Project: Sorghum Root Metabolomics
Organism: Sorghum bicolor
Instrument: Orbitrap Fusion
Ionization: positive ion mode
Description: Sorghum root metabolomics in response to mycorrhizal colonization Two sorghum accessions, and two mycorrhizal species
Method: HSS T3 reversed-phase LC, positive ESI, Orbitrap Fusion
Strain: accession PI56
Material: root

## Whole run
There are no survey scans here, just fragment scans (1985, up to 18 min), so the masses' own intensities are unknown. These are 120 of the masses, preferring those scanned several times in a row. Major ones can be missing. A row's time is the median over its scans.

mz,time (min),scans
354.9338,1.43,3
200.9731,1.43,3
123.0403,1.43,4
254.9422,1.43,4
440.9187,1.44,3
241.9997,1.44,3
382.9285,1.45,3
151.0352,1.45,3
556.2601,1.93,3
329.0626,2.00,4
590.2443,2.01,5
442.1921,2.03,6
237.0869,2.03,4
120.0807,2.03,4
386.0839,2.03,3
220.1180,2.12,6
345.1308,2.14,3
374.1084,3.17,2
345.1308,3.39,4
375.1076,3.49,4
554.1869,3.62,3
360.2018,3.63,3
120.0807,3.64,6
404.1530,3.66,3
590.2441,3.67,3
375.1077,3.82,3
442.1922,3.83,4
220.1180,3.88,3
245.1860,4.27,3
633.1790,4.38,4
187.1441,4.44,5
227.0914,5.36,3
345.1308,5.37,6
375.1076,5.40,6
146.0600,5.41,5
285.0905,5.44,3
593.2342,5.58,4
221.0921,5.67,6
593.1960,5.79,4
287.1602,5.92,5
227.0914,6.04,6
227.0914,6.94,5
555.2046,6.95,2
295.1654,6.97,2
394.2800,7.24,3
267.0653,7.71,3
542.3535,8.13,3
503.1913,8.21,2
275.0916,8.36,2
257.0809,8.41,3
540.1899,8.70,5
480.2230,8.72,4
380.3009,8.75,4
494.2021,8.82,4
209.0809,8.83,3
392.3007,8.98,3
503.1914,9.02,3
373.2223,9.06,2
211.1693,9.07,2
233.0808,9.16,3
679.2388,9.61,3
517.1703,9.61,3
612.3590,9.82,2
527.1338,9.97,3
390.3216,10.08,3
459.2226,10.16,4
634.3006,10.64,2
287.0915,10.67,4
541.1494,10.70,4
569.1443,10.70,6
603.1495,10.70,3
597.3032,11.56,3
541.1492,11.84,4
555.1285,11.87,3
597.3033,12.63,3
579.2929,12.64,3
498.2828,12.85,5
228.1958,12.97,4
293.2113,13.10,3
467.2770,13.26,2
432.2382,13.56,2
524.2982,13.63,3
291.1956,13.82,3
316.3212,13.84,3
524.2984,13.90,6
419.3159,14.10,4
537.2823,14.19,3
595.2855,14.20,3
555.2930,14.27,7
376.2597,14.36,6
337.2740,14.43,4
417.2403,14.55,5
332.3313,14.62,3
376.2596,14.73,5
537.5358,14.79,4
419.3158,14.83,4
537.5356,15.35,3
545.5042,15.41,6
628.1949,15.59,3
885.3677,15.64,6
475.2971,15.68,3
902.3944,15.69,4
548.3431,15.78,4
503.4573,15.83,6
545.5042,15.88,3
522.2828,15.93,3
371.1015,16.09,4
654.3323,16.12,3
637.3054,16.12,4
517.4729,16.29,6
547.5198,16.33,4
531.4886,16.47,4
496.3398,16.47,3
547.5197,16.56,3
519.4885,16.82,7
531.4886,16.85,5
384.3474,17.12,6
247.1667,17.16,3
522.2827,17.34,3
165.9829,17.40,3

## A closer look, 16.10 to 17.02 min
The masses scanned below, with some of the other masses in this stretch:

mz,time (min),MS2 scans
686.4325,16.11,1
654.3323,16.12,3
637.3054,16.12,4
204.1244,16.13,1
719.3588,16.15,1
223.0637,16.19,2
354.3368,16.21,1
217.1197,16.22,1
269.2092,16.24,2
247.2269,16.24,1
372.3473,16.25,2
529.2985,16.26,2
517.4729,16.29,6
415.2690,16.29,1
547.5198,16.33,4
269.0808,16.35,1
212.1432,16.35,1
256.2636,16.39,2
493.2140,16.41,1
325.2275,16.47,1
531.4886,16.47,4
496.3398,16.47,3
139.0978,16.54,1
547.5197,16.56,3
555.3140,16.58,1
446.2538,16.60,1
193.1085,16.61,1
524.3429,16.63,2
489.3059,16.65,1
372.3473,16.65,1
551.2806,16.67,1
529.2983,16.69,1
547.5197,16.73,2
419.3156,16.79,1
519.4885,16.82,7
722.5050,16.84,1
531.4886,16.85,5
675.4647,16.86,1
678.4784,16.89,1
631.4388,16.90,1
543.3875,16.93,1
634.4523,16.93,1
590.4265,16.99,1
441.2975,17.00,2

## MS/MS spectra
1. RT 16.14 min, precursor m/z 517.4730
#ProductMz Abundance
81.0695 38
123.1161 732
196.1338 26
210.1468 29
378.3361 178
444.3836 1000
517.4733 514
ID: C33H61N2O2+ fits the precursor's mass; [M+H]+ of C33H60N2O2. Structure not assigned.
Fragment ions:
  123.1161 C9H15+
  378.3361 C24H44NO2+
  444.3836 C29H50NO2+
  517.4733 C33H61N2O2+ precursor

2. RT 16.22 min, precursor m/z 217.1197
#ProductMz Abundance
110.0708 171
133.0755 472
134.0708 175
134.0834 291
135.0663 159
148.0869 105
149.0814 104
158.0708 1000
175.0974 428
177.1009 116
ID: Ion C10H13N6+, likely [M+H]+ of C10H12N6; structure open.
Fragment ions:
  110.0708 C5H8N3+
  133.0755 C8H9N2+
  134.0708 C7H8N3+
  134.0834 C8H10N2+•
  135.0663 C6H7N4+
  148.0869 C8H10N3+
  149.0814 C7H9N4+
  158.0708 C9H8N3+
  175.0974 C9H11N4+

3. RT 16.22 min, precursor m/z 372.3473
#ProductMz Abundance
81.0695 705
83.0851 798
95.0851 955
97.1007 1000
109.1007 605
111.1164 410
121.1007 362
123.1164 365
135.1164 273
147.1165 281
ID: Ion formula C22H46NO3+; adduct and structure open.
Fragment ions:
  81.0695 C6H9+
  83.0851 C6H11+
  95.0851 C7H11+
  97.1007 C7H13+
  109.1007 C8H13+
  111.1164 C8H15+
  121.1007 C9H13+
  123.1164 C9H15+
  135.1164 C10H15+
  147.1165 C11H15+

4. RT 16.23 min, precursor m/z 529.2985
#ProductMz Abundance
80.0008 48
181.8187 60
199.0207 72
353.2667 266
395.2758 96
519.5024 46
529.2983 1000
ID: Ion C25H46NaO10+, likely [M+Na]+ of C25H46O10; structure open.
Fragment ions:
  199.0207 C6H8NaO6+
  353.2667 C21H37O4+
  395.2758 C21H40NaO5+
  529.2983 C25H46NaO10+ precursor

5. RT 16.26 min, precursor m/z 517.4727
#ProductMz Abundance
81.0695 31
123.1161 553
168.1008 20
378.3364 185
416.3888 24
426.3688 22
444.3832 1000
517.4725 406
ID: Ion C33H61N2O2+; neutral C33H60N2O2, RDBE 5; structure open.
Fragment ions:
  123.1161 C9H15+
  378.3364 C24H44NO2+
  444.3832 C29H50NO2+
  517.4725 C33H61N2O2+ precursor

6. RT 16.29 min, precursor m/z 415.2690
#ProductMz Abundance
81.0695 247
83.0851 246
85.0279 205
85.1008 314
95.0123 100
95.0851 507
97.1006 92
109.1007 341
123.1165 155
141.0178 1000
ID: Likely Ascorbyl palmitate, CCCCCCCCCCCCCCCC(=O)OCC(O)C1OC(=O)C(O)=C1O or a close isomer (C22H38O7, [M+H]+). Likely class: Fatty Acyls.
Fragment ions:
  81.0695 C6H9+
  83.0851 C6H11+
  85.0279 C4H5O2+
  85.1008 C6H13+
  95.0123 C5H3O2+
  95.0851 C7H11+
  97.1006 C7H13+
  109.1007 C8H13+
  123.1165 C9H15+
  141.0178 C6H5O4+

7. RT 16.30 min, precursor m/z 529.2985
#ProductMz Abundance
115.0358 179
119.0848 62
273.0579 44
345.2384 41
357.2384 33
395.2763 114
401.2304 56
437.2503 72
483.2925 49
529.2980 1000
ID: Ion C25H46NaO10+, likely [M+Na]+ of C25H46O10; structure open.
Fragment ions:
  115.0358 C3H8NaO3+
  119.0848 C9H11+
  273.0579 C9H14NaO8+
  345.2384 C20H34NaO3+
  395.2763 C21H40NaO5+
  401.2304 C24H33O5+
  437.2503 C22H38NaO7+
  483.2925 C24H44NaO8+
  529.2980 C25H46NaO10+ precursor

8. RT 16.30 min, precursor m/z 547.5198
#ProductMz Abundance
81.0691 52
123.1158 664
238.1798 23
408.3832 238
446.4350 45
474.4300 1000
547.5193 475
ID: Ion C35H67N2O2+, likely [M+H]+ of C35H66N2O2; structure open.
Possible structures for C35H66N2O2 [M+H]+ (probability):
  CCCCCCCCCCCCCCCCCCCCCCC1CC(=O)N(C2CC(C)(C)NC(C)(C)C2)C1=O (in silico) 0.18
  CCCCCCCCCCCCCCCCC(C)C(C)CC1C(=O)N(C2CC(C)(C)NC(C)(C)C2)C(=O)C1C 0.05
  CCCCCCCCCCCCCCCCCCC(C)CC1C(=O)N(C2CC(C)(C)NC(C)(C)C2)C(=O)C1C 0.04
  other 0.73
Fragment ions:
  81.0691 C6H9+
  123.1158 C9H15+
  408.3832 C26H50NO2+
  446.4350 C30H56NO+
  474.4300 C31H56NO2+
  547.5193 C35H67N2O2+ precursor

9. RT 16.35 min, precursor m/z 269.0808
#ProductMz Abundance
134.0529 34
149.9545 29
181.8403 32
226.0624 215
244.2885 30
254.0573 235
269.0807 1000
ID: Ion C16H13O4+, likely [M+H]+ of C16H12O4; structure open. Likely class: Flavonoids.
Possible structures for C16H12O4 [M+H]+ (probability):
  Tectochrysin, COc1cc(O)c2c(=O)cc(-c3ccccc3)oc2c1 0.13
  other 0.87
Fragment ions:
  226.0624 C14H10O3+•
  254.0573 C15H10O4+•
  269.0807 C16H13O4+ precursor

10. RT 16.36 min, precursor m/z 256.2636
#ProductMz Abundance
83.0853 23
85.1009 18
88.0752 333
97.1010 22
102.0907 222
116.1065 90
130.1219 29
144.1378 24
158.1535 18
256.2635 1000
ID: Formula C16H33NO, ion [M+H]+. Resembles Palmitamide (C(CCCCC)CCCCCCCCCC(N)=O) but not peak for peak; possibly an isomer. Shorthand FA 16:0 amide. Branching and double-bond position are not determined by this spectrum. Class: Lipids and lipid-like molecules / Fatty Acyls.
Fragment ions:
  83.0853 C6H11+
  85.1009 C6H13+
  88.0752 C4H10NO+
  97.1010 C7H13+
  102.0907 C5H12NO+
  116.1065 C6H14NO+
  130.1219 C7H16NO+
  144.1378 C8H18NO+
  158.1535 C9H20NO+
  256.2635 C16H34NO+ precursor

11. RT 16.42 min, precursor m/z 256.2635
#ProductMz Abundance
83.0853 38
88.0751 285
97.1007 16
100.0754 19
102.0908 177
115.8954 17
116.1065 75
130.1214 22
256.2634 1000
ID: C16H33NO, [M+H]+: Palmitamide or an isomer (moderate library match). CCCCCCCCCCCCCCCC(N)=O The spectrum does not place double bonds or branches. Compound class: Lipids and lipid-like molecules > Fatty Acyls.
Fragment ions:
  83.0853 C6H11+
  88.0751 C4H10NO+
  97.1007 C7H13+
  100.0754 C5H10NO+
  102.0908 C5H12NO+
  116.1065 C6H14NO+
  130.1214 C7H16NO+
  256.2634 C16H34NO+ precursor

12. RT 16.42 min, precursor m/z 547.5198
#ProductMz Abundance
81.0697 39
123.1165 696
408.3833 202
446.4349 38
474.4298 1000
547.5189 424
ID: Ion formula C35H67N2O2+; adduct and structure open.
Fragment ions:
  123.1165 C9H15+
  408.3833 C26H50NO2+
  474.4298 C31H56NO2+
  547.5189 C35H67N2O2+ precursor

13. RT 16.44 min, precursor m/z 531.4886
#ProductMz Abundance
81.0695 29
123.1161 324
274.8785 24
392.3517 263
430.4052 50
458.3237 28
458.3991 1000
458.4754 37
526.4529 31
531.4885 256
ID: Formula only (level 4): C34H62N2O2, [M+H]+.
Fragment ions:
  123.1161 C9H15+
  392.3517 C25H46NO2+
  458.3991 C30H52NO2+
  531.4885 C34H63N2O2+ precursor

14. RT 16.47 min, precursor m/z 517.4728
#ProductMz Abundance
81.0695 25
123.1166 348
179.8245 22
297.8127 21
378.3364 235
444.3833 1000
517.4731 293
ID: Level 4: C33H60N2O2 | [M+H]+.
Fragment ions:
  123.1166 C9H15+
  378.3364 C24H44NO2+
  444.3833 C29H50NO2+
  517.4731 C33H61N2O2+ precursor

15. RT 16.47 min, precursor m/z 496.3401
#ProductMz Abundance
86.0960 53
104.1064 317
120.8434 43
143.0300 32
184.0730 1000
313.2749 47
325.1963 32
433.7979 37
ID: LPC 16:0, C24H50NO7P, [M+H]+; lysophosphatidylcholine by its class-specific fragments. The spectrum gives chain length, not branching or attachment site.
Fragment ions:
  86.0960 C5H12N+
  104.1064 C5H14NO+
  184.0730 C5H15NO4P+

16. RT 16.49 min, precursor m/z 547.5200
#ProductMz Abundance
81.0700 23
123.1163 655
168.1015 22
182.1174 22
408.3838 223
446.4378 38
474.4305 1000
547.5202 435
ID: Ion formula C35H67N2O2+; adduct and structure open.
Fragment ions:
  123.1163 C9H15+
  474.4305 C31H56NO2+
  547.5202 C35H67N2O2+ precursor

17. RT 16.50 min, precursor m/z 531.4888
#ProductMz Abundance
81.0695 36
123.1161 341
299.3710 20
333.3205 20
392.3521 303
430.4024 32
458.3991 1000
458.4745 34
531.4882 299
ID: Best formula C34H62N2O2 as [M+H]+; not identified further.
Fragment ions:
  123.1161 C9H15+
  392.3521 C25H46NO2+
  458.3991 C30H52NO2+
  531.4882 C34H63N2O2+ precursor

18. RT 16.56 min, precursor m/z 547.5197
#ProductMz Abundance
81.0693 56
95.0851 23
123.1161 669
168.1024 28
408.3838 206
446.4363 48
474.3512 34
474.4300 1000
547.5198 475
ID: Ion C35H67N2O2+, likely [M+H]+ of C35H66N2O2; structure open.
Possible structures for C35H66N2O2 [M+H]+ (probability):
  CCCCCCCCCCCCCCCCCCCCCCC1CC(=O)N(C2CC(C)(C)NC(C)(C)C2)C1=O (in silico) 0.18
  CCCCCCCCCCCCCCCCC(C)C(C)CC1C(=O)N(C2CC(C)(C)NC(C)(C)C2)C(=O)C1C 0.05
  CCCCCCCCCCCCCCCCCCC(C)CC1C(=O)N(C2CC(C)(C)NC(C)(C)C2)C(=O)C1C 0.04
  other 0.73
Fragment ions:
  81.0693 C6H9+
  123.1161 C9H15+
  474.4300 C31H56NO2+
  547.5198 C35H67N2O2+ precursor

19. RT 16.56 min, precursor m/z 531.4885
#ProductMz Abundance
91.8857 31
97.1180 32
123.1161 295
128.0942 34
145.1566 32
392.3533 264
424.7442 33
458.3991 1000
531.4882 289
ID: Formula candidates: C34H63N2O2+, score 0.73. The first would be C34H62N2O2 as [M+H]+. If C34H63N2O2+: peaks explained: 458.3991 C30H52NO2+, 123.1161 C9H15+.

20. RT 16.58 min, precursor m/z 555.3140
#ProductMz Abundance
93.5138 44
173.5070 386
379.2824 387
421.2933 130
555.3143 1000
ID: Best ion formula, uncertain: C27H48NaO10+.
Fragment ions:
  379.2824 C23H39O4+
  421.2933 C25H41O5+
  555.3143 C27H48NaO10+ precursor

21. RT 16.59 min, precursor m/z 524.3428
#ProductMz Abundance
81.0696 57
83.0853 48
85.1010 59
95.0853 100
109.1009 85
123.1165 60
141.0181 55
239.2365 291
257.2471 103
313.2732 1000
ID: Ion C25H50NO10+, likely [M+NH4]+ of C25H46O10; structure open.
Possible structures for C25H46O10 [M+NH4]+ (probability):
  CCCCCCCCCCCCCCCC(=O)OCC(O)COC1OC(C(=O)O)C(O)C(O)C1O (in silico) 0.15
  CCCCCCCCCCCCCCCC(=O)OCC(CO)OC1OC(C(=O)O)C(O)C(O)C1O (in silico) 0.05
  other 0.80
Fragment ions:
  81.0696 C6H9+
  83.0853 C6H11+
  85.1010 C6H13+
  95.0853 C7H11+
  109.1009 C8H13+
  123.1165 C9H15+
  141.0181 C6H5O4+
  239.2365 C16H31O+
  257.2471 C16H33O2+
  313.2732 C19H37O3+

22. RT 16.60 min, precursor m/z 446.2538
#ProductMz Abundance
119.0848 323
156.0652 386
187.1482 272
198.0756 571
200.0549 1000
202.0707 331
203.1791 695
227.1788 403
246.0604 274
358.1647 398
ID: [M+H]+ of C25H35NO6; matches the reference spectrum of CC=C(C)C1C=CC2CC(C)CC(C)C2C1C(O)=C1C(=O)NC(CC(C)(O)C(=O)O)C1=O. (Lipids and lipid-like molecules > Prenol lipids).
Fragment ions:
  119.0848 C9H11+
  156.0652 C7H10NO3+
  187.1482 C14H19+
  198.0756 C9H12NO4+
  200.0549 C8H10NO5+
  202.0707 C8H12NO5+
  203.1791 C15H23+
  227.1788 C17H23+
  358.1647 C20H24NO5+

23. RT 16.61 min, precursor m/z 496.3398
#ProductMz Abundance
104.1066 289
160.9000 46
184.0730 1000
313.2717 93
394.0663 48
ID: [M+H]+ of LPC 16:0, C24H50NO7P (rule-based lipid annotation).
Fragment ions:
  104.1066 C5H14NO+
  184.0730 C5H15NO4P+

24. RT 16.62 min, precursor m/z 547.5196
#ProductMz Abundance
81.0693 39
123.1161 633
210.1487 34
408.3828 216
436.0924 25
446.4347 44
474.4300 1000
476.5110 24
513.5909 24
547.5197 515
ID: Ion formula C35H67N2O2+; adduct and structure open.
Fragment ions:
  123.1161 C9H15+
  408.3828 C26H50NO2+
  446.4347 C30H56NO+
  474.4300 C31H56NO2+
  547.5197 C35H67N2O2+ precursor

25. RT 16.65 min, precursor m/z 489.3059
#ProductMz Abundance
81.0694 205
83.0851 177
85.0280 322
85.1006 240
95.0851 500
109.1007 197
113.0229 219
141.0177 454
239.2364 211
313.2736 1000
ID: Best ion formula, uncertain: C25H45O9+.
Possible structures (probability):
  CCCCCCCCCCCCCCCC(=O)OCC(O)COC1OC(C(=O)O)C(O)C(O)C1O as [M+H-H2O]+ (in silico) 0.12
  CCCCCCCCCCCCCCCC(=O)OCC(O)C1OC(=O)C(OCC(O)CO)=C1O as [M+H]+ 0.05
  other 0.83
Fragment ions:
  81.0694 C6H9+
  83.0851 C6H11+
  85.0280 C4H5O2+
  85.1006 C6H13+
  95.0851 C7H11+
  109.1007 C8H13+
  113.0229 C5H5O3+
  141.0177 C6H5O4+
  239.2364 C16H31O+
  313.2736 C19H37O3+

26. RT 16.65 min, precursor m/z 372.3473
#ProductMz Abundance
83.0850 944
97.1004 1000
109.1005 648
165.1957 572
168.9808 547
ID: Ion formula C22H46NO3+; adduct and structure open.
Possible structures for C22H42O3 [M+NH4]+ (probability):
  3-hexyl-4-hydroxy-6-undecyloxan-2-one, CCCCCCCCCCCC1CC(O)C(CCCCCC)C(=O)O1 0.35
  18-[(2R,3S)-3-ethyloxiran-2-yl]octadecanoic acid, CCC1OC1CCCCCCCCCCCCCCCCCC(=O)O 0.09
  4-hydroxybutyl (Z)-octadec-9-enoate, CCCCCCCCC=CCCCCCCCC(=O)OCCCCO 0.06
  other 0.50
Fragment ions:
  83.0850 C6H11+
  97.1004 C7H13+
  109.1005 C8H13+

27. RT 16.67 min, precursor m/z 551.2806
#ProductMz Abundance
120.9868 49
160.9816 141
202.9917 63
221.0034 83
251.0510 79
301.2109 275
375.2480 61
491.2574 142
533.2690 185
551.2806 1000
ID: Appears at about the same time as scan 21, and the two masses fit one molecule, C25H46O10, as [M+NH4]+ there and [M+2Na-H]+ here. From this scan alone: Mass differences fit H2O to 533.2690, C2H4O2 to 491.2574, C6H8O6 to 375.2480.

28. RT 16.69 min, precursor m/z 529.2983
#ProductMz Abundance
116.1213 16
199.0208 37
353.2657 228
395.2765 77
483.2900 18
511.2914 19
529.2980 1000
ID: Appears at about the same time as scan 21, and the two masses fit one molecule, C25H46O10, as [M+NH4]+ there and [M+Na]+ here. So this ion is probably C25H46NaO10+.
Fragment ions:
  199.0208 C6H8NaO6+
  353.2657 C19H38NaO4+
  395.2765 C21H40NaO5+
  529.2980 C25H46NaO10+ precursor

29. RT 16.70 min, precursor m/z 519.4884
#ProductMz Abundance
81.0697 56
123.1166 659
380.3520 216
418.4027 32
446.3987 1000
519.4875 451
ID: Best ion formula, uncertain: C33H63N2O2+.
Fragment ions:
  81.0697 C6H9+
  123.1166 C9H15+
  380.3520 C24H46NO2+
  446.3987 C29H52NO2+
  519.4875 C33H63N2O2+ precursor

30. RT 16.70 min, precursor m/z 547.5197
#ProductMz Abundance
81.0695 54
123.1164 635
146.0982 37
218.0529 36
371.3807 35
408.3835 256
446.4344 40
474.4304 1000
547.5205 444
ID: Ion formula C35H67N2O2+; adduct and structure open.
Fragment ions:
  81.0695 C6H9+
  123.1164 C9H15+
  408.3835 C26H50NO2+
  446.4344 C30H56NO+
  474.4304 C31H56NO2+
  547.5205 C35H67N2O2+ precursor

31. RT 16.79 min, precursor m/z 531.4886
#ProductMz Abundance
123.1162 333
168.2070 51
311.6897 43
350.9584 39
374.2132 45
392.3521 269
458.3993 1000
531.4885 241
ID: Formula only (level 4): C34H62N2O2, [M+H]+.
Fragment ions:
  123.1162 C9H15+
  392.3521 C25H46NO2+
  458.3993 C30H52NO2+
  531.4885 C34H63N2O2+ precursor

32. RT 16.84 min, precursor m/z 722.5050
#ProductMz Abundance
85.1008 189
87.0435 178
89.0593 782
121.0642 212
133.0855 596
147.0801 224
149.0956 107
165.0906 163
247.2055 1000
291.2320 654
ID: [M+NH4]+ of C37H68O12; a weak lead is CCCCCCCCCc1ccc(OCCOCCOCCOCCOCCOCCOCCOCCOCCOCCOCCO)cc1 or something close to it. Likely class: Phenol ethers.
Possible structures for C37H68O12 [M+NH4]+ (probability):
  CCCCCCCCCc1ccc(OCCOCCOCCOCCOCCOCCOCCOCCOCCOCCOCCO)cc1 0.37
  CCCCCCC(C)(C)c1ccc(OCCOCCOCCOCCOCCOCCOCCOCCOCCOCCOCCO)cc1 0.11
  CCC(C)CCC(CC)c1ccc(OCCOCCOCCOCCOCCOCCOCCOCCOCCOCCOCCO)cc1 0.06
  other 0.46
Fragment ions:
  85.1008 C6H13+
  87.0435 C4H7O2+
  89.0593 C4H9O2+
  121.0642 C8H9O+
  133.0855 C6H13O3+
  147.0801 C10H11O+
  149.0956 C10H13O+
  165.0906 C10H13O2+
  247.2055 C17H27O+
  291.2320 C19H31O2+

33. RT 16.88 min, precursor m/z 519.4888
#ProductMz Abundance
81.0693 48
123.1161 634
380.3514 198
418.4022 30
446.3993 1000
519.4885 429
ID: Best ion formula, uncertain: C33H63N2O2+.
Fragment ions:
  81.0693 C6H9+
  123.1161 C9H15+
  380.3514 C24H46NO2+
  446.3993 C29H52NO2+
  519.4885 C33H63N2O2+ precursor

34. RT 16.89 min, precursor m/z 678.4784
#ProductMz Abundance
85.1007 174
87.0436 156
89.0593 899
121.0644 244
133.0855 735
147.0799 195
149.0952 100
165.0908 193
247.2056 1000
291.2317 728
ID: [M+NH4]+ of C35H64O11; a weak lead is CCCCCCCCCc1ccc(OCCOCCOCCOCCOCCOCCOCCOCCOCCOCCO)cc1 or something close to it.
Possible structures for C35H64O11 [M+NH4]+ (probability):
  CCCCCCCCCc1ccc(OCCOCCOCCOCCOCCOCCOCCOCCOCCOCCO)cc1 0.17
  CCCCCCC(C)(C)c1ccc(OCCOCCOCCOCCOCCOCCOCCOCCOCCOCCO)cc1 0.14
  CC(C)CC(C)CC(C)c1ccc(OCCOCCOCCOCCOCCOCCOCCOCCOCCOCCO)cc1 0.06
  other 0.63
Fragment ions:
  85.1007 C6H13+
  87.0436 C4H7O2+
  89.0593 C4H9O2+
  121.0644 C8H9O+
  133.0855 C6H13O3+
  147.0799 C10H11O+
  149.0952 C10H13O+
  165.0908 C10H13O2+
  247.2056 C17H27O+
  291.2317 C19H31O2+

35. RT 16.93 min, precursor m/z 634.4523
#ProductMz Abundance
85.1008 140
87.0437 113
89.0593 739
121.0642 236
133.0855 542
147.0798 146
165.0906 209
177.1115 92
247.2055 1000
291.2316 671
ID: C33H60O10, [M+NH4]+: Nonoxynol-9 or an isomer (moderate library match). CCCCCCCCCc1ccc(OCCOCCOCCOCCOCCOCCOCCOCCOCCO)cc1.
Fragment ions:
  85.1008 C6H13+
  87.0437 C4H7O2+
  89.0593 C4H9O2+
  121.0642 C8H9O+
  133.0855 C6H13O3+
  147.0798 C10H11O+
  165.0906 C10H13O2+
  177.1115 C8H17O4+
  247.2055 C17H27O+
  291.2316 C19H31O2+

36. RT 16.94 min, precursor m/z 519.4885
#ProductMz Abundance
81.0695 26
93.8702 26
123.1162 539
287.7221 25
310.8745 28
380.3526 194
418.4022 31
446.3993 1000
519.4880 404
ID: Best ion formula, uncertain: C33H63N2O2+.
Fragment ions:
  123.1162 C9H15+
  446.3993 C29H52NO2+
  519.4880 C33H63N2O2+ precursor

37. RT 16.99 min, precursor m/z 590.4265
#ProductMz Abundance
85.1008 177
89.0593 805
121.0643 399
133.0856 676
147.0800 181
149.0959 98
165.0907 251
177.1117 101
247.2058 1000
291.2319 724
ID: [M+NH4]+ of C31H56O9; a weak lead is CCCCCCCCCc1ccc(OCCOCCOCCOCCOCCOCCOCCOCCO)cc1 or something close to it. Likely class: Phenol ethers.
Possible structures for C31H56O9 [M+NH4]+ (probability):
  CCCCCCCCCc1ccc(OCCOCCOCCOCCOCCOCCOCCOCCO)cc1 0.30
  CCCCCCC(C)(C)c1ccc(OCCOCCOCCOCCOCCOCCOCCOCCO)cc1 0.20
  other 0.50
Fragment ions:
  85.1008 C6H13+
  121.0643 C8H9O+
  147.0800 C10H11O+
  149.0959 C10H13O+
  165.0907 C10H13O2+
  247.2058 C17H27O+
  291.2319 C19H31O2+

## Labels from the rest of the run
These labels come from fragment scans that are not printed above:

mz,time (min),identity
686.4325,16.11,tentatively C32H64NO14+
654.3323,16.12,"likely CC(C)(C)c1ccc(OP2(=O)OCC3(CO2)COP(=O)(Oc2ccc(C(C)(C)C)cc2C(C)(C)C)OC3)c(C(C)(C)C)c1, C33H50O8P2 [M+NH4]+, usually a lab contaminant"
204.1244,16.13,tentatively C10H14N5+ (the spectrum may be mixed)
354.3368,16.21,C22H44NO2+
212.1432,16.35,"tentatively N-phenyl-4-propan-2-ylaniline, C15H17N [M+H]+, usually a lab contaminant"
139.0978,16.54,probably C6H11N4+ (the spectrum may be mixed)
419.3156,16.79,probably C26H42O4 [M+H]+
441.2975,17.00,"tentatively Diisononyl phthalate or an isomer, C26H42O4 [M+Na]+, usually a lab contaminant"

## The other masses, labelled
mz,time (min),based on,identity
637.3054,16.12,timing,"probably [M+H]+ of the molecule that gives 654.3323 (C33H50O8P2), usually a lab contaminant"
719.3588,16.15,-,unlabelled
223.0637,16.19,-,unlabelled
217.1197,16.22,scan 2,probably C10H12N6 [M+H]+
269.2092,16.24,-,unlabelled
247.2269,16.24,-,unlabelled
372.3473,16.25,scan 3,C22H46NO3+
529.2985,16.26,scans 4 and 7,probably C25H46O10 [M+Na]+
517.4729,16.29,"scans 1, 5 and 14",probably C33H60N2O2 [M+H]+
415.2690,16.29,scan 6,"likely Ascorbyl palmitate or an isomer, C22H38O7 [M+H]+"
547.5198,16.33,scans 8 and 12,probably C35H66N2O2 [M+H]+
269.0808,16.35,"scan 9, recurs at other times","probably C16H12O4 [M+H]+ (perhaps background, or a peak's tail)"
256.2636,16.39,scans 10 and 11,"tentatively Palmitamide or an isomer, C16H33NO [M+H]+, usually a lab contaminant"
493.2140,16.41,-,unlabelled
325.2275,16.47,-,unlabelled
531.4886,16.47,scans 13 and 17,probably C34H62N2O2 [M+H]+
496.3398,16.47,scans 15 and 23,"LPC 16:0, C24H50NO7P [M+H]+"
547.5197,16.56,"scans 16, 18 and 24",probably C35H66N2O2 [M+H]+
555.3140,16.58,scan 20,tentatively C27H48NaO10+
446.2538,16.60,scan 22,"putatively CC=C(C)C1C=CC2CC(C)CC(C)C2C1C(O)=C1C(=O)NC(CC(C)(O)C(=O)O)C1=O, C25H35NO6 [M+H]+"
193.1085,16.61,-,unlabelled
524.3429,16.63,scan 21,probably C25H46O10 [M+NH4]+
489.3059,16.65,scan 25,tentatively C25H45O9+
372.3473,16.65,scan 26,C22H46NO3+
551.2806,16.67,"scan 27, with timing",probably [M+2Na-H]+ of the molecule that gives 524.3429 (C25H46O10)
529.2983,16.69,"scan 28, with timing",probably [M+Na]+ of the molecule that gives 524.3429 (C25H46O10)
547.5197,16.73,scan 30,C35H67N2O2+
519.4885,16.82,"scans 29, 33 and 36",tentatively C33H63N2O2+
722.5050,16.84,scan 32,"tentatively CCCCCCCCCc1ccc(OCCOCCOCCOCCOCCOCCOCCOCCOCCOCCOCCO)cc1 or an isomer, C37H68O12 [M+NH4]+, usually a lab contaminant"
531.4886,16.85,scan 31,probably C34H62N2O2 [M+H]+
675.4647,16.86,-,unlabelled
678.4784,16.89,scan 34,"tentatively CCCCCCCCCc1ccc(OCCOCCOCCOCCOCCOCCOCCOCCOCCOCCO)cc1 or an isomer, C35H64O11 [M+NH4]+, usually a lab contaminant"
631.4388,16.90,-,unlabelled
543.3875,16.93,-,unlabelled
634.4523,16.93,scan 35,"tentatively Nonoxynol-9 or an isomer, C33H60O10 [M+NH4]+, usually a lab contaminant"
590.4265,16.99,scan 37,"tentatively CCCCCCCCCc1ccc(OCCOCCOCCOCCOCCOCCOCCOCCO)cc1 or an isomer, C31H56O9 [M+NH4]+, usually a lab contaminant"

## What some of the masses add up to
- At 16.12 min, 2 masses probably come from one molecule, likely CC(C)(C)c1ccc(OP2(=O)OCC3(CO2)COP(=O)(Oc2ccc(C(C)(C)C)cc2C(C)(C)C)OC3)c(C(C)(C)C)c1 (C33H50O8P2), usually a lab contaminant: 654.3323 [M+NH4]+ and 637.3054 [M+H]+.
- At 16.63 min, 3 masses probably come from one molecule, C25H46O10: 524.3429 [M+NH4]+, 529.2983 [M+Na]+ and 551.2806 [M+2Na-H]+.